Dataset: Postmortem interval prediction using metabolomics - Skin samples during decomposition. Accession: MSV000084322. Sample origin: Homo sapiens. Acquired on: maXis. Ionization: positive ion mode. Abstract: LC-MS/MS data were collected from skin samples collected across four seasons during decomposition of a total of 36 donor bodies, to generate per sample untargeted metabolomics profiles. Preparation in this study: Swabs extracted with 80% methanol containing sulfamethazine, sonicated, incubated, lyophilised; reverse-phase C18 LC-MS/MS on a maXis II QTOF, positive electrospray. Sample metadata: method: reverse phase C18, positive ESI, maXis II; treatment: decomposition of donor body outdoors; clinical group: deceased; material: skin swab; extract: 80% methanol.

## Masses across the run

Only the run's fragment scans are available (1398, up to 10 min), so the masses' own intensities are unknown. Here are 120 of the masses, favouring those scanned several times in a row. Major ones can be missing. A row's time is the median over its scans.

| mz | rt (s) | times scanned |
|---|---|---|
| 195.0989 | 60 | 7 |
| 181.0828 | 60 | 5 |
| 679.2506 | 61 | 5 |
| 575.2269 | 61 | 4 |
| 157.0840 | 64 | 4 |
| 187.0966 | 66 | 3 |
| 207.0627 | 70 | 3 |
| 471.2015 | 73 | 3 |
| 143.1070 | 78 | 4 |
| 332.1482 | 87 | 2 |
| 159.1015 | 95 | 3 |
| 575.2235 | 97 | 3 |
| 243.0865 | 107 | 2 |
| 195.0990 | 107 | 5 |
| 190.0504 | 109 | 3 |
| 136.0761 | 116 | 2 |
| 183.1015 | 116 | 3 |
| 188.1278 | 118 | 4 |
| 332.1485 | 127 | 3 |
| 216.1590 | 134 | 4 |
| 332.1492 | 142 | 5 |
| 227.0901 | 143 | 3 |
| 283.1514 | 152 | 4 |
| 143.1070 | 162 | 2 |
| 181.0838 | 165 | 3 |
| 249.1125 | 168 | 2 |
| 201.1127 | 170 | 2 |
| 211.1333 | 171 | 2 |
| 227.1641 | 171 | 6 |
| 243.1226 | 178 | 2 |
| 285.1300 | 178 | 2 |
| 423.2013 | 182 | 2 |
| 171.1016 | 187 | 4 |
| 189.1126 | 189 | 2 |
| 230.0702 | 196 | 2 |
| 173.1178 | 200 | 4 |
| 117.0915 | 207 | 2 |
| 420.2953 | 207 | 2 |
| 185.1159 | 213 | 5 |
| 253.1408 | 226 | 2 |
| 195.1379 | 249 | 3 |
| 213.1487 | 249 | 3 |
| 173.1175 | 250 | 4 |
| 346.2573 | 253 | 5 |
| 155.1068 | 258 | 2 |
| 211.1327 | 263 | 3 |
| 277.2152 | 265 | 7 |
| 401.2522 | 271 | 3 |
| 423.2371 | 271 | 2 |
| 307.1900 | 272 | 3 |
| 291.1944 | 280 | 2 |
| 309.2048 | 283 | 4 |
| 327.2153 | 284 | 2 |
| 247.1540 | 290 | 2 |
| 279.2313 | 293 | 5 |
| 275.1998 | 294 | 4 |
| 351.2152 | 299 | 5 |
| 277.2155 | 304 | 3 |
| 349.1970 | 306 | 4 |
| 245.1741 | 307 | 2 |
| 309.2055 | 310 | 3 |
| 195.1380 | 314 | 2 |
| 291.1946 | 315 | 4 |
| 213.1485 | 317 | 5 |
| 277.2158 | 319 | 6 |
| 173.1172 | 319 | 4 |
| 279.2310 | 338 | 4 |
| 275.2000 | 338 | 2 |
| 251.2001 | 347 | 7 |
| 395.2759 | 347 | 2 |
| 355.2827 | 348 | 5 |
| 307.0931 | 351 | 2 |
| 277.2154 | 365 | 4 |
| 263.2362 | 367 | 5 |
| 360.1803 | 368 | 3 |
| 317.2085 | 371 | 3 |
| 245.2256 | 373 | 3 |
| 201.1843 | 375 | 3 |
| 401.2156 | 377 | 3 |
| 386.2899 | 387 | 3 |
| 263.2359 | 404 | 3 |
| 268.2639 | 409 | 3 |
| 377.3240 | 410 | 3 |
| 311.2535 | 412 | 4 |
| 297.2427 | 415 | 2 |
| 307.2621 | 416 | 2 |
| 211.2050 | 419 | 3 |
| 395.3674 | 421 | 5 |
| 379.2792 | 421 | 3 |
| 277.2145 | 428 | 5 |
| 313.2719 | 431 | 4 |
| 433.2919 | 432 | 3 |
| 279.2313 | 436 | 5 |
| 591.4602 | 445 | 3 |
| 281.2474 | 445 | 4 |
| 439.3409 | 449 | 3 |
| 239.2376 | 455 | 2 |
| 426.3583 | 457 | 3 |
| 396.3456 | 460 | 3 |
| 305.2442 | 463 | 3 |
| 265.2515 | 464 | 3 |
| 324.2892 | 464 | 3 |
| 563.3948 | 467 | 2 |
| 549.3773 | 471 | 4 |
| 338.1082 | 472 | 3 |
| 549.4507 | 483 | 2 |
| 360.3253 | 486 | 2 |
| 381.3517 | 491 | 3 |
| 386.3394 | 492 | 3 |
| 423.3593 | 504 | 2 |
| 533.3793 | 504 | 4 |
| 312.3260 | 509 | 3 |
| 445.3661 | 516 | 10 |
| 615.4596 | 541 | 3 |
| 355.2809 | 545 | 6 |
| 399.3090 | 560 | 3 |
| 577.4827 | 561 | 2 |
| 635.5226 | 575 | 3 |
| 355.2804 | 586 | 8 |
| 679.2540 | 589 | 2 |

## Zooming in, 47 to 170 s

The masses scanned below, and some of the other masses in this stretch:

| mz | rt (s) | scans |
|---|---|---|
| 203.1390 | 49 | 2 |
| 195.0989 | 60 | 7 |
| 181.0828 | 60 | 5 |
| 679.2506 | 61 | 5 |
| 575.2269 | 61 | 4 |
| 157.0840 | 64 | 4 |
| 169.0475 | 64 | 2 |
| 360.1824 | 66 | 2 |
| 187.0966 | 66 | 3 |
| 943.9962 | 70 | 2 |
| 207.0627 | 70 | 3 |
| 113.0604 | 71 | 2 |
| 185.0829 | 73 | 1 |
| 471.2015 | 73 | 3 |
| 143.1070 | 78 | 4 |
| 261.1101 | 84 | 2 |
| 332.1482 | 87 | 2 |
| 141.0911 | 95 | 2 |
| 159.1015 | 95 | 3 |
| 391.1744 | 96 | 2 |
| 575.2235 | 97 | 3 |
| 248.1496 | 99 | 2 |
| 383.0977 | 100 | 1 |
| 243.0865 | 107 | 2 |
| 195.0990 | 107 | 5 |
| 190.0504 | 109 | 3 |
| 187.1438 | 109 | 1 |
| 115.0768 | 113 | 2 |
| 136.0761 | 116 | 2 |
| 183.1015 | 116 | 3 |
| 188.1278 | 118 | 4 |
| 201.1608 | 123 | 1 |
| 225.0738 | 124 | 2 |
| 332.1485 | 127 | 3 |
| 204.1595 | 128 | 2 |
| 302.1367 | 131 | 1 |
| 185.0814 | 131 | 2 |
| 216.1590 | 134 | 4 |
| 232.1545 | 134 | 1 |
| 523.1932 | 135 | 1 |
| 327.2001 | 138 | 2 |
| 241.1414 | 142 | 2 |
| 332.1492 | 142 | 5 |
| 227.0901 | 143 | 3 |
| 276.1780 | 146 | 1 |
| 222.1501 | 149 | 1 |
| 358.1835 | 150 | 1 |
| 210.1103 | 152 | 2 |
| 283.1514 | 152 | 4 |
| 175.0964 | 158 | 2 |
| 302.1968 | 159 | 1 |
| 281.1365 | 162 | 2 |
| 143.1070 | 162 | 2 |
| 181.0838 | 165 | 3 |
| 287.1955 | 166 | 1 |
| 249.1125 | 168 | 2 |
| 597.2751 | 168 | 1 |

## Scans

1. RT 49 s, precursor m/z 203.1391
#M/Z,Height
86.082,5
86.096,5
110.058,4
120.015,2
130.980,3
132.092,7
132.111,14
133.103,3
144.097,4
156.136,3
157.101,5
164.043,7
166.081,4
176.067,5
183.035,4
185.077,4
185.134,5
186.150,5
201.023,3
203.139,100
The ion is C9H19N2O3+. This scan alone may not settle the call.

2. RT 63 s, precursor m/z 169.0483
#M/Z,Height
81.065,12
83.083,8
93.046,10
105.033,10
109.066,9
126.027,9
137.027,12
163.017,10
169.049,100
Tentative composition C8H9O4+. This scan alone may not settle the call.

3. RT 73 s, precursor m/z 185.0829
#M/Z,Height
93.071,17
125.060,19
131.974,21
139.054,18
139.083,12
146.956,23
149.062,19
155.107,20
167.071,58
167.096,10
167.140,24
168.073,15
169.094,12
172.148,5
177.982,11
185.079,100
Precursor loses 2 H2O to 149.062. Small ions: 93.071 C7H9+. No formula scored well. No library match.

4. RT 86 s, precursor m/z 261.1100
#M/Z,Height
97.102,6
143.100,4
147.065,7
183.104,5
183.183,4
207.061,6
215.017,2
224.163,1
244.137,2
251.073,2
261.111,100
C13H18NaO4+; most likely C13H18O4 as [M+Na]+. No structure assigned. Class: Benzene and substituted derivatives. Another ion of the same compound would help confirm this.
Peaks:
- m/z 97.102 C7H13+ loss of C6H5NaO4
- m/z 147.065 C6H11O4+ loss of C7H7Na
- m/z 183.104 C10H15O3+ loss of C3H3NaO
- m/z 207.061 C9H12NaO4+ loss of C4H6
- m/z 261.111 C13H18NaO4+ (precursor)

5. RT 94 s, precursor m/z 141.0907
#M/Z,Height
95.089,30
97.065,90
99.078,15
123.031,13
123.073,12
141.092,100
C8H13O2+; most likely C8H12O2 as [M+H]+. No structure assigned.
Peaks:
- m/z 97.065 C6H9O+ loss of C2H4O
- m/z 141.092 C8H13O2+ (precursor)

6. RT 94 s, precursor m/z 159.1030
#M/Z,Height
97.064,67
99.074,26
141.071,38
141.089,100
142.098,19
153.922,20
Tentative composition C8H15O3+. This scan alone may not settle the call.

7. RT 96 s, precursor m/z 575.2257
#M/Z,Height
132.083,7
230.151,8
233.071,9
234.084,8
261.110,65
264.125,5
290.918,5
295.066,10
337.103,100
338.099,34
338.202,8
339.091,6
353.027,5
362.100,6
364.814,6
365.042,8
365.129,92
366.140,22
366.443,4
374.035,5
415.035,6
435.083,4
C31H36NaO9+; most likely C31H36O9 as [M+Na]+. No structure assigned. This scan alone may not settle the call.
Peaks:
- m/z 337.103 C18H18NaO5+

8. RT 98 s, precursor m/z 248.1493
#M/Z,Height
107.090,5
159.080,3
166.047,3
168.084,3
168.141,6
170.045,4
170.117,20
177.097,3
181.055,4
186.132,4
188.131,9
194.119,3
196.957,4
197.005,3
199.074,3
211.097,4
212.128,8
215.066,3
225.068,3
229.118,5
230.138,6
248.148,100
Tentative composition C11H22NO5+.

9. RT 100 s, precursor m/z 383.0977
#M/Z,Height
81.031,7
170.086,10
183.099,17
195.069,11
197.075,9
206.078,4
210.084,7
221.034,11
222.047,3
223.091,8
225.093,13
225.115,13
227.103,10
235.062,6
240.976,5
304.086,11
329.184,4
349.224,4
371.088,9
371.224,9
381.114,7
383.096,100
No formula scored well. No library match.

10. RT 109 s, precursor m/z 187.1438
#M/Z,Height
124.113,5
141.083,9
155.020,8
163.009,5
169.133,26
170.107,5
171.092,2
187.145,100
Tentative composition C9H19N2O2+.
Peaks:
- m/z 124.113 C8H14N+ loss of CH5NO2
- m/z 169.133 C9H17N2O+ loss of H2O
- m/z 187.145 C9H19N2O2+ (precursor)

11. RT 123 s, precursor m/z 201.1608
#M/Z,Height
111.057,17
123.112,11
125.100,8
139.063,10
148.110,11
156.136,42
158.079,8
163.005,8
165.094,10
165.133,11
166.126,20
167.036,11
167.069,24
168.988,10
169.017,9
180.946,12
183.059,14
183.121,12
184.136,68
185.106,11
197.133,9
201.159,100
Precursor loses NH3 to 184.136. No formula scored well. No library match.

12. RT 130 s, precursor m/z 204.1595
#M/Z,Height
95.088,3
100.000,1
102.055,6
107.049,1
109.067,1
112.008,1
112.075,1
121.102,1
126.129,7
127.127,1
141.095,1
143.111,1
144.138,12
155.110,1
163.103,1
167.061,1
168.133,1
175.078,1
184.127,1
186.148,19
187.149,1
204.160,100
C10H22NO3+; most likely C10H21NO3 as [M+H]+. No structure assigned. Class: Carboxylic acids and derivatives.
Peaks:
- m/z 102.055 C4H8NO2+ loss of C6H14O
- m/z 112.075 C6H10NO+
- m/z 126.129 C8H16N+ loss of C2H6O3
- m/z 144.138 C8H18NO+ loss of C2H4O2
- m/z 186.148 C10H20NO2+ loss of H2O
- m/z 204.160 C10H22NO3+ (precursor)

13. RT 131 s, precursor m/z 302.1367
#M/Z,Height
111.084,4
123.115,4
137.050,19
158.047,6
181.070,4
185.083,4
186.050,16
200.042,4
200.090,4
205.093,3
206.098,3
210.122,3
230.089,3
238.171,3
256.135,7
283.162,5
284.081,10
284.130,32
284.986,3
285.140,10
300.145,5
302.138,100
Tentative composition C17H20NO4+.

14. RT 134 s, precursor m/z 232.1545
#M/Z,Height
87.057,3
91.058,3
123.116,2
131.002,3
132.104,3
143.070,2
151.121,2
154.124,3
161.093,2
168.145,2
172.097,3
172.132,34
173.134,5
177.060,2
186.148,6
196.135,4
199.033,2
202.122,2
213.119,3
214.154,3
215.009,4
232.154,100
The ion is C11H22NO4+. Class: Carboxylic acids and derivatives.
Peaks:
- m/z 123.116 C9H15+ loss of C2H7NO4
- m/z 143.070 C7H11O3+ loss of C4H11NO
- m/z 154.124 C9H16NO+ loss of C2H6O3
- m/z 172.097 C8H14NO3+ loss of C3H8O
- m/z 172.132 C9H18NO2+ loss of C2H4O2
- m/z 186.148 C10H20NO2+ loss of CH2O2
- m/z 196.135 C11H18NO2+ loss of 2 H2O
- m/z 232.154 C11H22NO4+ (precursor)

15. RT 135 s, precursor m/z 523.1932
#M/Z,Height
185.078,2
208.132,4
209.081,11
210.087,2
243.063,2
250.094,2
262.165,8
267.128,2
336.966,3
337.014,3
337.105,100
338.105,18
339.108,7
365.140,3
Candidate ion formulas, none certain: C21H35N2O11S+, score 0.15. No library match.

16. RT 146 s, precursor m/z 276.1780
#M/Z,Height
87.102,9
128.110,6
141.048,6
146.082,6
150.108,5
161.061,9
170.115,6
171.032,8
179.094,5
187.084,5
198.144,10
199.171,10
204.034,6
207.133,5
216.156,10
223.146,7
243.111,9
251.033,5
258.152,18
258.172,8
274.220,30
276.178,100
Tentative composition C13H26NO5+. This scan alone may not settle the call.

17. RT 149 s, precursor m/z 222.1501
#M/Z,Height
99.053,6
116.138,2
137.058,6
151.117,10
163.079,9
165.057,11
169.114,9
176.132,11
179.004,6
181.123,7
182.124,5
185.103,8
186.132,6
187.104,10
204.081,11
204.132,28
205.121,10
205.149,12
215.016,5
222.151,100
Tentative composition C13H20NO2+. This scan alone may not settle the call.

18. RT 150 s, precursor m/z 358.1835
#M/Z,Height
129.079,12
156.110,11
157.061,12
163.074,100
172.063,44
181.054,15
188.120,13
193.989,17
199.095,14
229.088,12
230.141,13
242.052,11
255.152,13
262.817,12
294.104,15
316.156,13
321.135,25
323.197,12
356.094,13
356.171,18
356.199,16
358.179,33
Tentative composition C17H28NO7+. This scan alone may not settle the call.

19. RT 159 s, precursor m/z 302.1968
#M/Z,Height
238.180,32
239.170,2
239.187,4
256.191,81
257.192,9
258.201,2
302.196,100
C15H28NO5+; most likely C15H27NO5 as [M+H]+. No structure assigned.
Peaks:
- m/z 238.180 C14H24NO2+ loss of CH2O2 + H2O
- m/z 256.191 C14H26NO3+ loss of CH2O2
- m/z 302.196 C15H28NO5+ (precursor)

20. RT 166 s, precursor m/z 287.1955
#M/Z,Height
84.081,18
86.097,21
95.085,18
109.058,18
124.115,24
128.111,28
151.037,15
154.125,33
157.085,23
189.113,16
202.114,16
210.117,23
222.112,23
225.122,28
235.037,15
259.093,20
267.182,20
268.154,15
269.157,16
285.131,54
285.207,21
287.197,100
Small ions: 86.097 C5H12N+, 84.081 C5H10N+. Possible markers: 86.097 (leucine or isoleucine immonium), 84.081 (lysine or pipecolate immonium). No formula scored well. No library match.

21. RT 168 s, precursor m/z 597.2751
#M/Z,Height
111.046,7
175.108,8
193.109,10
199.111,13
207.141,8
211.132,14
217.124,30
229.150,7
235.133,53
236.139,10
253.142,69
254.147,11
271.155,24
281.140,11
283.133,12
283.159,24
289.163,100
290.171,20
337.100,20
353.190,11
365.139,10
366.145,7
C26H45O15+; most likely C26H44O15 as [M+H]+. No structure assigned.
Peaks:
- m/z 193.109 C8H17O5+
- m/z 199.111 C14H15O+
- m/z 211.132 C12H19O3+
- m/z 217.124 C14H17O2+
- m/z 235.133 C14H19O3+
- m/z 253.142 C14H21O4+
- m/z 271.155 C14H23O5+
- m/z 281.140 C15H21O5+
- m/z 283.133 C18H19O3+
- m/z 289.163 C14H25O6+
- m/z 337.100 C9H21O13+

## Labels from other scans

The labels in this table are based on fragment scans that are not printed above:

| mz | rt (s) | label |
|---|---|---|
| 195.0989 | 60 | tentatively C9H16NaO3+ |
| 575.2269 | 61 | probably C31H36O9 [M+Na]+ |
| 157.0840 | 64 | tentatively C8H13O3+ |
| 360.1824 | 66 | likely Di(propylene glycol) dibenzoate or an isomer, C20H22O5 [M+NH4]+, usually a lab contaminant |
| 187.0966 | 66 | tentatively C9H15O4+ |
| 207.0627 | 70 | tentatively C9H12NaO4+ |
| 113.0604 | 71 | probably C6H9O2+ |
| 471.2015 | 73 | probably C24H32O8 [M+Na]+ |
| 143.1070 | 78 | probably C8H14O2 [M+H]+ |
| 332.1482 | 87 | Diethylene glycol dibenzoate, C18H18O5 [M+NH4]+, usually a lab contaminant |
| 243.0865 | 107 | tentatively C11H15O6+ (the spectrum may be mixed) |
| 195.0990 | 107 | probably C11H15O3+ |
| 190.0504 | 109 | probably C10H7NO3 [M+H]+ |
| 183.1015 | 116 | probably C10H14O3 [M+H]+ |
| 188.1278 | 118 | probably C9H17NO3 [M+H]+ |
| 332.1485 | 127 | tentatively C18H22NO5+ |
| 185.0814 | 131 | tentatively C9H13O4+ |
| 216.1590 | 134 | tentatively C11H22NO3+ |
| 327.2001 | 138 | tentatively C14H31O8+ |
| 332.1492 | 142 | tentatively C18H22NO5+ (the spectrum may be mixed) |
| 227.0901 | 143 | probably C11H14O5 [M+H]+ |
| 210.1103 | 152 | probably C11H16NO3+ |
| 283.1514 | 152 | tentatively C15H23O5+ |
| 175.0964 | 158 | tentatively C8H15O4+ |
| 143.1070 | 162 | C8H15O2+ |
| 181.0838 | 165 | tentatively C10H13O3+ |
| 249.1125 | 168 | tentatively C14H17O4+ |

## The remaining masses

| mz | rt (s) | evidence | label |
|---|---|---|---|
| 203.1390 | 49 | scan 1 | probably C9H19N2O3+ |
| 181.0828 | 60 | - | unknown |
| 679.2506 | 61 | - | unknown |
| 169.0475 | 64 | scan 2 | tentatively C8H9O4+ |
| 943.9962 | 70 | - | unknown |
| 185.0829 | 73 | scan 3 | unknown |
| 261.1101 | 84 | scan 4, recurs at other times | probably C13H18O4 [M+Na]+ (perhaps background, or a peak's tail) |
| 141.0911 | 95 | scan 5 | probably C8H12O2 [M+H]+ |
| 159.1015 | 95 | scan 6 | tentatively C8H15O3+ |
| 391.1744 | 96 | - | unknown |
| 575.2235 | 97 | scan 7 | probably C31H36O9 [M+Na]+ |
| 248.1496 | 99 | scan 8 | tentatively C11H22NO5+ |
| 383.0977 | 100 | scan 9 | unknown |
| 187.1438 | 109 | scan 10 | tentatively C9H19N2O2+ |
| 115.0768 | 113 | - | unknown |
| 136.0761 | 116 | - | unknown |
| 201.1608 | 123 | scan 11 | unknown |
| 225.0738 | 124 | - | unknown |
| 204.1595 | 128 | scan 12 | probably C10H21NO3 [M+H]+ |
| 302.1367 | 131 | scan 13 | tentatively C17H20NO4+ |
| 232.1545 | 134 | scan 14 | C11H22NO4+ |
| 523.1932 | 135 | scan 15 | unknown |
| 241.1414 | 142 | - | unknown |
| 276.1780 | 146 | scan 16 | tentatively C13H26NO5+ |
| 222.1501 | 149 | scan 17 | tentatively C13H20NO2+ |
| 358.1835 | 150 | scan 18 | tentatively C17H28NO7+ |
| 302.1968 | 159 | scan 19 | probably C15H27NO5 [M+H]+ |
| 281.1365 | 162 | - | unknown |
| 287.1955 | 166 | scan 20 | unknown |
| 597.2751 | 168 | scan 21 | probably C26H44O15 [M+H]+ |